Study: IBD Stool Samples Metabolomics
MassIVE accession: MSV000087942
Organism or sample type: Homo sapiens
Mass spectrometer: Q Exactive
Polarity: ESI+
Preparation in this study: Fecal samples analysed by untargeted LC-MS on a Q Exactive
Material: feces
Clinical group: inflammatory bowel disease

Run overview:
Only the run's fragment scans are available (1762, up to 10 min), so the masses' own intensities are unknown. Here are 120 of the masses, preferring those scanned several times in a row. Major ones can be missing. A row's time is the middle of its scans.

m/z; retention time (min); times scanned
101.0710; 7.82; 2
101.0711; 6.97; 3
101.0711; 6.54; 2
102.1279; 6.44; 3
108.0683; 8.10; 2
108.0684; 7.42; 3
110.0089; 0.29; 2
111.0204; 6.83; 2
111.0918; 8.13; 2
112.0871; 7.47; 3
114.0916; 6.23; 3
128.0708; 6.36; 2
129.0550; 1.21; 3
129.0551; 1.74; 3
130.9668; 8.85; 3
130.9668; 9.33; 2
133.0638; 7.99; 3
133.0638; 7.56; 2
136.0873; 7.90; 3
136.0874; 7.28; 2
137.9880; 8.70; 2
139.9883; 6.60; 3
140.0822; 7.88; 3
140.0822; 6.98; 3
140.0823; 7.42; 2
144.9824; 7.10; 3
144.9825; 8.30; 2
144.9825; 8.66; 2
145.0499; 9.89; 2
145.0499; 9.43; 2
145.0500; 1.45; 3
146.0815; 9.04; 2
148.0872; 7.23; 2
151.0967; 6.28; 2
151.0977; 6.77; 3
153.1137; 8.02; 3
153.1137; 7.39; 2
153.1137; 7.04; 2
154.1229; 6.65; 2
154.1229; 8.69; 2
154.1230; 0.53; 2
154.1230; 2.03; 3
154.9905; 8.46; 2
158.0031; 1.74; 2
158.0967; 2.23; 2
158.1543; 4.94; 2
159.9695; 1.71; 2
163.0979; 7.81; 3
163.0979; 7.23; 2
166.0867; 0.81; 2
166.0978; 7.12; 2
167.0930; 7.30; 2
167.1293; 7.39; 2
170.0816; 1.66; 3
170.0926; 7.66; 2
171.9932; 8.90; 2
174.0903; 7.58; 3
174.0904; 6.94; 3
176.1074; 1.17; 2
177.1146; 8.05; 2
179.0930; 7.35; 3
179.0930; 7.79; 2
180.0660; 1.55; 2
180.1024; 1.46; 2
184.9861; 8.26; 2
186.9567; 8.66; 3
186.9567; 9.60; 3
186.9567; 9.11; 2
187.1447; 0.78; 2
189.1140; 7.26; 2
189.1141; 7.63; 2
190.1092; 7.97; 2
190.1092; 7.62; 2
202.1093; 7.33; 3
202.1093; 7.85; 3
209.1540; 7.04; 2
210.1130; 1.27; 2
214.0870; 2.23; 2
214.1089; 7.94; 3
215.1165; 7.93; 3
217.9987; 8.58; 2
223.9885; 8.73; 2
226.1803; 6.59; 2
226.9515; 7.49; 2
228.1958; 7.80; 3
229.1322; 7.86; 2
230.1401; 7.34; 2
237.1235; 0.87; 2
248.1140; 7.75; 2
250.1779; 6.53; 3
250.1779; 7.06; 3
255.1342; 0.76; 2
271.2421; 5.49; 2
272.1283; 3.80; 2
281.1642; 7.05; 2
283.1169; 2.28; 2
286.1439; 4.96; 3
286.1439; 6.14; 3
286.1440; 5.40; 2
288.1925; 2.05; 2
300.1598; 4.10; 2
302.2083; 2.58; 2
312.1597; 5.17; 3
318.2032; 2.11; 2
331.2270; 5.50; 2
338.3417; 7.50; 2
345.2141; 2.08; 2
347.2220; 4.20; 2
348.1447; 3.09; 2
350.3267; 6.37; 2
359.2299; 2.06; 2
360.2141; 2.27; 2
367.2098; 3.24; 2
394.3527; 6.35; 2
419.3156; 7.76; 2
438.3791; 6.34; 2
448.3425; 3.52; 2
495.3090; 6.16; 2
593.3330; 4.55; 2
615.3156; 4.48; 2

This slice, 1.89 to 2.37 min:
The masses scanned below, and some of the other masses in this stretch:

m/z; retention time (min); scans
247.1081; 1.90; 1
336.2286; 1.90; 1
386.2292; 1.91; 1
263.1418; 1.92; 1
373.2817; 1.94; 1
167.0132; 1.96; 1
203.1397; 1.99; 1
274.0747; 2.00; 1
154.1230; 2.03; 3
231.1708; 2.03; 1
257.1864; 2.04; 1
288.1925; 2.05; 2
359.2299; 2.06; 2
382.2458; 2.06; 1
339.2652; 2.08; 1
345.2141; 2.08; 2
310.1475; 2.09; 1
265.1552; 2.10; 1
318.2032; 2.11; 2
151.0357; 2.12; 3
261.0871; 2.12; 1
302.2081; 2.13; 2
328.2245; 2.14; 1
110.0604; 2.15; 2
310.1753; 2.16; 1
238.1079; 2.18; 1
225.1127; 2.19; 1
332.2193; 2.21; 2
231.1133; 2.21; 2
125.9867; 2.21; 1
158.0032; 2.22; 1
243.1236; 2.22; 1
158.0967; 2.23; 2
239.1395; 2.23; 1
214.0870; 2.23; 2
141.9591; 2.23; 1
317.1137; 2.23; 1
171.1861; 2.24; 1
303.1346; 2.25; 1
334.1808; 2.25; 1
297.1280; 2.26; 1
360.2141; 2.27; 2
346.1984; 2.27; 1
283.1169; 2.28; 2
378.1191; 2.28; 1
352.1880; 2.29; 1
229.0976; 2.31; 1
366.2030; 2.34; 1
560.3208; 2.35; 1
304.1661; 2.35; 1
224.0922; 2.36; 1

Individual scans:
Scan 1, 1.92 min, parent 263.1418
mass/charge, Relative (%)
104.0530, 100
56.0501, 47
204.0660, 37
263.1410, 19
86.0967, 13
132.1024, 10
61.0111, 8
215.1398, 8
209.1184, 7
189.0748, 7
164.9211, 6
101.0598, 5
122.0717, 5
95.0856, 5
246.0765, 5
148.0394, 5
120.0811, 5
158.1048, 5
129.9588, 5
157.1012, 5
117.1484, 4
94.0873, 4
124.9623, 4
Likely formula C11H22N2O3S ([M+H]+, ion C11H23N2O3S+). Class: Carboxylic acids and derivatives.
Assigned peaks: 263.1410 precursor; 215.1398 C10H19N2O3+; 132.1024 C6H14NO2+; 120.0811 C8H10N+; 104.0530 C4H10NS+; 101.0598 C5H9O2+; 95.0856 C7H11+; 86.0967 C5H12N+; 61.0111 C2H5S+; 56.0501 C3H6N+

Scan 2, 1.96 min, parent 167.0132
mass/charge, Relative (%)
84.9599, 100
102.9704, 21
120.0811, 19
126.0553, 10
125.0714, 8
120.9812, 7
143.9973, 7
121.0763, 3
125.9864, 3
Reads as calcium adduct ion (CaC5H7N2O2+).

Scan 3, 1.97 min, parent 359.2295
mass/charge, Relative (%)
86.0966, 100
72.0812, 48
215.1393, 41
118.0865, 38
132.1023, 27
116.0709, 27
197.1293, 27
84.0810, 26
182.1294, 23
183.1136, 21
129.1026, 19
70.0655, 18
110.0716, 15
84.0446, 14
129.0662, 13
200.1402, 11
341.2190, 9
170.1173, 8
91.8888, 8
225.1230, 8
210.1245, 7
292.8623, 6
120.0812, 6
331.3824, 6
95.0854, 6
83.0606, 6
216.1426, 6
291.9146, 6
Tentatively Gln-Val-Leu, CC(C)CC(NC(=O)C(NC(=O)C(N)CCC(N)=O)C(C)C)C(=O)O or a related isomer (C16H30N4O5, [M+H]+).
Assigned peaks: 341.2190 C16H29N4O4+; 225.1230 C11H17N2O3+; 215.1393 C10H19N2O3+; 210.1245 C10H16N3O2+; 200.1402 C9H18N3O2+; 197.1293 C10H17N2O2+; 183.1136 C9H15N2O2+; 182.1294 C9H16N3O+; 170.1173 C9H16NO2+; 132.1023 C6H14NO2+; 129.1026 C6H13N2O+; 129.0662 C5H9N2O2+; 120.0812 C8H10N+; 118.0865 C5H12NO2+; 116.0709 C5H10NO2+; 110.0716 C5H8N3+; 95.0854 C7H11+; 86.0966 C5H12N+; 84.0810 C5H10N+; 84.0446 C4H6NO+; 83.0606 C4H7N2+; 72.0812 C4H10N+; 70.0655 C4H8N+
Candidates for C16H30N4O5 [M+H]+, with the chance of each: Gln-Val-Leu, CC(C)CC(NC(=O)C(NC(=O)C(N)CCC(N)=O)C(C)C)C(=O)O, p=0.33; Gln-Val-Ile, CCC(C)C(NC(=O)C(NC(=O)C(N)CCC(N)=O)C(C)C)C(=O)O, p=0.12; something else, p=0.55

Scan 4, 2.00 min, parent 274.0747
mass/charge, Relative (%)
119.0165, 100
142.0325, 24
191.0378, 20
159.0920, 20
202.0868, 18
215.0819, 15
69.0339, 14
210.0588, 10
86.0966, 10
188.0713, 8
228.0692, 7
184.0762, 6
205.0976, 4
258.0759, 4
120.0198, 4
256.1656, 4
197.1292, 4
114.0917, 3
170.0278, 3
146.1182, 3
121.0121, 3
Tentative composition C11H16NO5S+. A better scan would help confirm this.
Assigned peaks: 228.0692 C10H14NO3S+; 210.0588 C10H12NO2S+; 191.0378 C7H11O4S+; 188.0713 C11H10NO2+; 142.0325 C6H8NOS+; 119.0165 C4H7O2S+; 86.0966 C5H12N+; 69.0339 C4H5O+

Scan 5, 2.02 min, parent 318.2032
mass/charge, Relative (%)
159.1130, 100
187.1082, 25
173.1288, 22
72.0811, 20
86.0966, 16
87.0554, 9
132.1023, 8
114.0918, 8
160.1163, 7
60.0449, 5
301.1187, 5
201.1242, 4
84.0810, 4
Likely formula C14H27N3O5 ([M+H]+, ion C14H28N3O5+). Class: Carboxylic acids and derivatives.
Assigned peaks: 201.1242 C9H17N2O3+; 187.1082 C8H15N2O3+; 173.1288 C8H17N2O2+; 159.1130 C7H15N2O2+; 132.1023 C6H14NO2+; 114.0918 C6H12NO+; 87.0554 C3H7N2O+; 86.0966 C5H12N+; 72.0811 C4H10N+; 60.0449 C2H6NO+
Candidates for C14H27N3O5 [M+H]+, with the chance of each: Ser-Val-Ile, CCC(C)C(NC(=O)C(NC(=O)C(N)CO)C(C)C)C(=O)O, p=0.20; Ser-Val-Leu, CC(C)CC(NC(=O)C(NC(=O)C(N)CO)C(C)C)C(=O)O, p=0.15; Ser-Leu-Val, CC(C)CC(NC(=O)C(N)CO)C(=O)NC(C(=O)O)C(C)C, p=0.07; something else, p=0.58

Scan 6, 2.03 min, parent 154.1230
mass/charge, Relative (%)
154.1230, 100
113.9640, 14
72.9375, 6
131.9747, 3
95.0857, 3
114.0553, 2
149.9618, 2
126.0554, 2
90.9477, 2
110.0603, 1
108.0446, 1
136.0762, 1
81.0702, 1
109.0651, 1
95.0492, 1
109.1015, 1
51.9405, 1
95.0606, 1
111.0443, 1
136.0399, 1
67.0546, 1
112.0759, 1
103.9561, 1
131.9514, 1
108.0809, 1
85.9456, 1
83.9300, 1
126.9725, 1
Tentative composition C9H16NO+.

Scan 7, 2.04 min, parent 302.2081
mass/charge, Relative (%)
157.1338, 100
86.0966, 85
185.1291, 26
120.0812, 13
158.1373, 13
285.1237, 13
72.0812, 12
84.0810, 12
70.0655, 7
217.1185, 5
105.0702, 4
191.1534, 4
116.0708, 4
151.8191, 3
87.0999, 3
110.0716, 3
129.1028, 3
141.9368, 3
Tentatively Ala-Ile-Val, CCC(C)C(NC(=O)C(C)N)C(=O)NC(C(=O)O)C(C)C or a related isomer (C14H27N3O4, [M+H]+).
Assigned peaks: 217.1185 C9H17N2O4+; 185.1291 C9H17N2O2+; 157.1338 C8H17N2O+; 120.0812 C8H10N+; 105.0702 C8H9+; 86.0966 C5H12N+; 84.0810 C5H10N+; 72.0812 C4H10N+; 70.0655 C4H8N+

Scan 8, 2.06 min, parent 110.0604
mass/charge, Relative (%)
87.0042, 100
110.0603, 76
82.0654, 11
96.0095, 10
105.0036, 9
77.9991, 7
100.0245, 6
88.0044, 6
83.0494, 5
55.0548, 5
Ion formula C6H8NO+; adduct and structure open. A better scan would help confirm this. Some main peaks are unassigned, so the spectrum may be mixed.

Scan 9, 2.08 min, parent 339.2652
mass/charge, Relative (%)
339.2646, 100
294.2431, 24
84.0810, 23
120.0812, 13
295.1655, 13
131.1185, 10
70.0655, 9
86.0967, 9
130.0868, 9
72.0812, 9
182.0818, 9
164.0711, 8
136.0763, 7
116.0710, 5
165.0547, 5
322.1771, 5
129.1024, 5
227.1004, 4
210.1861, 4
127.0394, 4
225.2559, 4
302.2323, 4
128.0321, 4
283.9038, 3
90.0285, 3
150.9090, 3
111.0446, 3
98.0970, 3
Losses from the precursor: CH3NO to 294.2431. Fragments with one fitting formula: 136.0763 C8H10NO+, 131.1185 C6H15N2O+, 130.0868 C6H12NO2+, 129.1024 C6H13N2O+, 127.0394 C6H7O3+, 120.0812 C8H10N+, 116.0710 C5H10NO2+, 111.0446 C6H7O2+, 98.0970 C6H12N+, 86.0967 C5H12N+, 84.0810 C5H10N+, 72.0812 C4H10N+, 70.0655 C4H8N+. No formula scored well. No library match.

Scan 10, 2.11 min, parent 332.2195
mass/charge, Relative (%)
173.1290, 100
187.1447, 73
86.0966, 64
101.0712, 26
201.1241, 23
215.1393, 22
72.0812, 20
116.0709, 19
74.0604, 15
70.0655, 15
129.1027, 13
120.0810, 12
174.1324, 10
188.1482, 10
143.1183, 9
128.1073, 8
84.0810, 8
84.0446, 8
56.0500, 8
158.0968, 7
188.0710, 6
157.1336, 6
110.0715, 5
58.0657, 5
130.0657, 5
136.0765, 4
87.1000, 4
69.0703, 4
Likely formula C15H29N3O5 ([M+H]+, ion C15H30N3O5+).
Assigned peaks: 215.1393 C10H19N2O3+; 201.1241 C9H17N2O3+; 187.1447 C9H19N2O2+; 173.1290 C8H17N2O2+; 158.0968 C11H12N+; 157.1336 C8H17N2O+; 143.1183 C7H15N2O+; 136.0765 C8H10NO+; 130.0657 C9H8N+; 129.1027 C6H13N2O+; 128.1073 C7H14NO+; 120.0810 C8H10N+; 116.0709 C5H10NO2+; 110.0715 C5H8N3+; 101.0712 C4H9N2O+; 86.0966 C5H12N+; 84.0810 C5H10N+; 84.0446 C4H6NO+; 74.0604 C3H8NO+; 72.0812 C4H10N+; 70.0655 C4H8N+; 58.0657 C3H8N+; 56.0500 C3H6N+
Candidates for C15H29N3O5 [M+H]+, with the chance of each: Thr-Val-Leu, CC(C)CC(NC(=O)C(NC(=O)C(N)C(C)O)C(C)C)C(=O)O, p=0.20; Thr-Val-Ile, CCC(C)C(NC(=O)C(NC(=O)C(N)C(C)O)C(C)C)C(=O)O, p=0.14; something else, p=0.66

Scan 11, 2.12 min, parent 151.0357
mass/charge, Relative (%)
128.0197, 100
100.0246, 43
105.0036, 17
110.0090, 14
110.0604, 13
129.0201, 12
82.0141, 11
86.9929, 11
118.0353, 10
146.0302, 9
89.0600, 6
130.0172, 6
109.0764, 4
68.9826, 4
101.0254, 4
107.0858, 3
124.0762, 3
Reads as magnesium adduct ion (MgC5H7N2O2+).

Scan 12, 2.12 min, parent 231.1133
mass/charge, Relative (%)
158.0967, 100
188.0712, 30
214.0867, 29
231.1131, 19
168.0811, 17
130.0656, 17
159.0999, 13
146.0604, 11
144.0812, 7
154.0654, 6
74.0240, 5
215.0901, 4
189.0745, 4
Level 2: Tetrahydroharman-3-carboxylic acid | C13H14N2O2 | [M+H]+ | C1(C)NC(C(=O)O)Cc2c1[nH]c1ccccc21.
Assigned peaks: 231.1131 precursor; 214.0867 C13H12NO2+; 188.0712 C11H10NO2+; 168.0811 C12H10N+; 158.0967 C11H12N+; 154.0654 C11H8N+; 146.0604 C9H8NO+; 144.0812 C10H10N+; 130.0656 C9H8N+ indolylmethyl (quinolinium); 74.0240 C2H4NO2+

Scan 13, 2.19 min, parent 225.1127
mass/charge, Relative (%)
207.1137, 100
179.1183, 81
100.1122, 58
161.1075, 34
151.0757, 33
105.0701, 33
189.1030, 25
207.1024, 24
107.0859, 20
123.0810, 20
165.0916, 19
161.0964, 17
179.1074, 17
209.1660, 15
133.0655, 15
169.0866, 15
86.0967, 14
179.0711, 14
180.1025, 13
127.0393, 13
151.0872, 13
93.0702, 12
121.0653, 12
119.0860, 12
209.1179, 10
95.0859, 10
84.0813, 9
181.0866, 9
Losses from the precursor: H2O to 207.1024, CH2O2 to 179.1074, C2H4O2 to 165.0916, CH2O2 + H2O to 161.0964. Fragments with one fitting formula: 169.0866 C9H13O3+, 165.0916 C10H13O2+, 161.1075 C10H13N2+, 151.0872 C8H11N2O+, 127.0393 C6H7O3+, 123.0810 C8H11O+, 121.0653 C8H9O+, 119.0860 C9H11+, 107.0859 C8H11+, 105.0701 C8H9+, 95.0859 C7H11+, 93.0702 C7H9+, 86.0967 C5H12N+, 84.0813 C5H10N+. No formula scored well. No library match.

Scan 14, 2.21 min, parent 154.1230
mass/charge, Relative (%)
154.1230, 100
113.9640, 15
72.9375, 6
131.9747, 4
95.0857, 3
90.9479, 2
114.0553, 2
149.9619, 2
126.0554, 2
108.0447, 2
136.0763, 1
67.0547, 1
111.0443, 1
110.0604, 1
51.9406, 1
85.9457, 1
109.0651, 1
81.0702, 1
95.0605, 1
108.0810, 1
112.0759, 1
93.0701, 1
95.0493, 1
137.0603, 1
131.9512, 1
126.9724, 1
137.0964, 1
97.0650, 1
Tentative composition C9H16NO+.

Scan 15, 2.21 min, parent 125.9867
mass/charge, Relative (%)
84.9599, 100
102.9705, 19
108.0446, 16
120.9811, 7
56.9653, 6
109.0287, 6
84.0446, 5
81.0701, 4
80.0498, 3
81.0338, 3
Reads as calcium adduct ion (CaC3H4NO2+).

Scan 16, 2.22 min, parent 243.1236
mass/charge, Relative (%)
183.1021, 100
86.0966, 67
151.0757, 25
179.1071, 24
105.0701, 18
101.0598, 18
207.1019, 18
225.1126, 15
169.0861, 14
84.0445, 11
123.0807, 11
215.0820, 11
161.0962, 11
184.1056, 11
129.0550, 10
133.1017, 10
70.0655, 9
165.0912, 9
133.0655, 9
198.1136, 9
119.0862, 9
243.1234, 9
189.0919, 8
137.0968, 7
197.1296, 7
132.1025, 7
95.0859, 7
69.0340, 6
Losses from the precursor: H2O to 225.1126, 2 H2O to 207.1019, C2H4O2 to 183.1021, CH2O2 + H2O to 179.1071. Fragments with one fitting formula: 137.0968 C9H13O+, 133.1017 C10H13+, 132.1025 C6H14NO2+, 129.0550 C6H9O3+, 123.0807 C8H11O+, 119.0862 C9H11+, 105.0701 C8H9+, 101.0598 C5H9O2+, 95.0859 C7H11+, 86.0966 C5H12N+, 84.0445 C4H6NO+, 70.0655 C4H8N+, 69.0340 C4H5O+. No formula scored well. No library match.

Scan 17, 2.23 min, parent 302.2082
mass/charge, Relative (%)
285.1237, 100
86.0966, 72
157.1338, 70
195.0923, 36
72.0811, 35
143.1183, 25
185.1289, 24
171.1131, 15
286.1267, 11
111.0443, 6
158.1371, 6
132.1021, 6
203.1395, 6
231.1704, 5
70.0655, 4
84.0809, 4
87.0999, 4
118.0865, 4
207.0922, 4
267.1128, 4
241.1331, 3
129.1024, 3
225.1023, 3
Likely formula C14H27N3O4 ([M+H]+, ion C14H28N3O4+).
Assigned peaks: 231.1704 C11H23N2O3+; 203.1395 C9H19N2O3+; 185.1289 C9H17N2O2+; 171.1131 C8H15N2O2+; 157.1338 C8H17N2O+; 143.1183 C7H15N2O+; 132.1021 C6H14NO2+; 118.0865 C5H12NO2+; 111.0443 C6H7O2+; 86.0966 C5H12N+; 84.0809 C5H10N+; 72.0811 C4H10N+; 70.0655 C4H8N+

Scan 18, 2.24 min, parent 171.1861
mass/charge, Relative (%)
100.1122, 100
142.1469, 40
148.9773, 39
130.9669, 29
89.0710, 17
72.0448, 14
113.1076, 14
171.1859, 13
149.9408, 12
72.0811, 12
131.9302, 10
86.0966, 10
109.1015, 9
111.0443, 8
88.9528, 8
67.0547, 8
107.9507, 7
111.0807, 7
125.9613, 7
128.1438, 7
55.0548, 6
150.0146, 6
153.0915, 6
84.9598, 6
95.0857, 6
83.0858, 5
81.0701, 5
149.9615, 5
Likely formula C10H22N2 ([M+H]+, ion C10H23N2+).
Assigned peaks: 171.1859 precursor; 128.1438 C8H18N+; 113.1076 C6H13N2+; 100.1122 C6H14N+; 86.0966 C5H12N+; 83.0858 C6H11+; 81.0701 C6H9+; 72.0811 C4H10N+; 67.0547 C5H7+; 55.0548 C4H7+

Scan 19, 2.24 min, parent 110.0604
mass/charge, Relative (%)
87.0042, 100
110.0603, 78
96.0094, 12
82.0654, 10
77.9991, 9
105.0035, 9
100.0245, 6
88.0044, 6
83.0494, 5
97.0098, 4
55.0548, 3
Ion formula C6H8NO+; adduct and structure open. A better scan would help confirm this. Some main peaks are unassigned, so the spectrum may be mixed.

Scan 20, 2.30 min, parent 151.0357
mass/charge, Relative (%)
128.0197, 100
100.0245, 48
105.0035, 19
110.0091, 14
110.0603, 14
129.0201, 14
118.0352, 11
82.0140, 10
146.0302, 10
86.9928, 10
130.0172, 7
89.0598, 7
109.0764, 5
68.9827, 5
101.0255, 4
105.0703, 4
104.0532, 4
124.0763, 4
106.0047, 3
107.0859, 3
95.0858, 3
Reads as magnesium adduct ion (MgC5H7N2O2+).

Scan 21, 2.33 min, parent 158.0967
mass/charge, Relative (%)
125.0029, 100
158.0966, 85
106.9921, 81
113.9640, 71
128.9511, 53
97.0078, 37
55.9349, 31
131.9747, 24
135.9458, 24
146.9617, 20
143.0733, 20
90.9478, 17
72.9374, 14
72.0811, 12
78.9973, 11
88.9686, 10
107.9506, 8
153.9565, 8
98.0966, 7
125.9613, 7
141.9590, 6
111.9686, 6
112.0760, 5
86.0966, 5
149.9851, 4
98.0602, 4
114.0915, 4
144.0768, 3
Ion formula C11H12N+; adduct and structure open. A better scan would help confirm this. Some main peaks are unassigned, so the spectrum may be mixed.

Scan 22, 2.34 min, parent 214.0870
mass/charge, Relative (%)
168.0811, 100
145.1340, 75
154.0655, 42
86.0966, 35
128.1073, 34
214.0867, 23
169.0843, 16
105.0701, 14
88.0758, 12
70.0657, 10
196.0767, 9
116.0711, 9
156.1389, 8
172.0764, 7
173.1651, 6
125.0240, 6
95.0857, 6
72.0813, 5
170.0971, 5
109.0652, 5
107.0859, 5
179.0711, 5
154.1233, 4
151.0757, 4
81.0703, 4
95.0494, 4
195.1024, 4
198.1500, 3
This mass peaks at the same time as that of scan 12, and together they fit one molecule, C13H14N2O2, as [M+H]+ there and [M+H-NH3]+ here. So this ion is probably C13H12NO2+.

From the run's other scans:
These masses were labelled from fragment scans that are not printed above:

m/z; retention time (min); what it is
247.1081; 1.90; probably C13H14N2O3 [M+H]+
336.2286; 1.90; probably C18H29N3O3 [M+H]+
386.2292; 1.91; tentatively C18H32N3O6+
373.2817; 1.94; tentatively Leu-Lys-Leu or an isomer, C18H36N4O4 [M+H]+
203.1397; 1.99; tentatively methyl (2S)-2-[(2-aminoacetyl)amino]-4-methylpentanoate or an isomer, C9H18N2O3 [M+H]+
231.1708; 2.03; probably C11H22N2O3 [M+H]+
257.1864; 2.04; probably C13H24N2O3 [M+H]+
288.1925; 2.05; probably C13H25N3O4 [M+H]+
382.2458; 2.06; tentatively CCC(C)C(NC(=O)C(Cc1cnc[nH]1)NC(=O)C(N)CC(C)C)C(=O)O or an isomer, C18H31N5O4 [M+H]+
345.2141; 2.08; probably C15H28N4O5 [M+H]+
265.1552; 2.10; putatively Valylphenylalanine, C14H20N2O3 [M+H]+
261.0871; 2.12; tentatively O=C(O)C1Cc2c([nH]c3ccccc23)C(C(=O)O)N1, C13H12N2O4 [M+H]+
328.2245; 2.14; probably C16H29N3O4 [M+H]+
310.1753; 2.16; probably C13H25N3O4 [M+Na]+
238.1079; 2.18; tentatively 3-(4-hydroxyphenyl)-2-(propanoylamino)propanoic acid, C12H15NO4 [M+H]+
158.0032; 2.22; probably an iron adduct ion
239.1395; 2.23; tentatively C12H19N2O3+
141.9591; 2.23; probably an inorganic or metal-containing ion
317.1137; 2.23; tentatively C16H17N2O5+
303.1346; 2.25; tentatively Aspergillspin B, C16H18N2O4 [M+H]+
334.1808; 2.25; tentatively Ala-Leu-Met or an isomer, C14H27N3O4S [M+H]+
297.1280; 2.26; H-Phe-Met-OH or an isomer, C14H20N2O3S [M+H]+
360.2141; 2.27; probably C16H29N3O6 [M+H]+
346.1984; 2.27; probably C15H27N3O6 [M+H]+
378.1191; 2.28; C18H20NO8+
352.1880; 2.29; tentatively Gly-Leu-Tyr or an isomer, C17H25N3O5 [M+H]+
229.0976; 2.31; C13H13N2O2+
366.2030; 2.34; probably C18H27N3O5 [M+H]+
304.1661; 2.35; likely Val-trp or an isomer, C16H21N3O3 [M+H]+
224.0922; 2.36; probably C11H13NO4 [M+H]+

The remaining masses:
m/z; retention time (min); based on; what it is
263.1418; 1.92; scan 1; probably C11H22N2O3S [M+H]+
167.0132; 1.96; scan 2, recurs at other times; probably a calcium adduct ion (perhaps background, or a peak's tail)
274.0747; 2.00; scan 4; tentatively C11H16NO5S+
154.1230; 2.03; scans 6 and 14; tentatively C9H16NO+
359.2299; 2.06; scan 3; tentatively Gln-Val-Leu or an isomer, C16H30N4O5 [M+H]+
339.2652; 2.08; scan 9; unknown
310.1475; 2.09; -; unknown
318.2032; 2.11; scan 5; probably C14H27N3O5 [M+H]+
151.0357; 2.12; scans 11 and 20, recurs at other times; probably a magnesium adduct ion (perhaps background, or a peak's tail)
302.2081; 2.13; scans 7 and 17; tentatively Ala-Ile-Val or an isomer, C14H27N3O4 [M+H]+
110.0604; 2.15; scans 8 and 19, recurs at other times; probably C6H8NO+ (the spectrum may be mixed) (perhaps background, or a peak's tail)
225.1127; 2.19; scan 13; unknown
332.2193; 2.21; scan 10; probably C15H29N3O5 [M+H]+
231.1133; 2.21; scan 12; putatively Tetrahydroharman-3-carboxylic acid, C13H14N2O2 [M+H]+
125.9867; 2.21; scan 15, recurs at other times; probably a calcium adduct ion (perhaps background, or a peak's tail)
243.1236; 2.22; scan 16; unknown
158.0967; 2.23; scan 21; probably C11H12N+ (the spectrum may be mixed)
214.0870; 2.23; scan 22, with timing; probably [M+H-NH3]+ of the molecule that gives 231.1133 (putatively Tetrahydroharman-3-carboxylic acid)
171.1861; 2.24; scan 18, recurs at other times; probably C10H22N2 [M+H]+ (perhaps background, or a peak's tail)
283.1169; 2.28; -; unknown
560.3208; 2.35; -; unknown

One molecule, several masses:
- At 2.21 min, 2 masses probably come from one molecule, putatively Tetrahydroharman-3-carboxylic acid (C13H14N2O2): 231.1133 [M+H]+ and 214.0870 [M+H-NH3]+.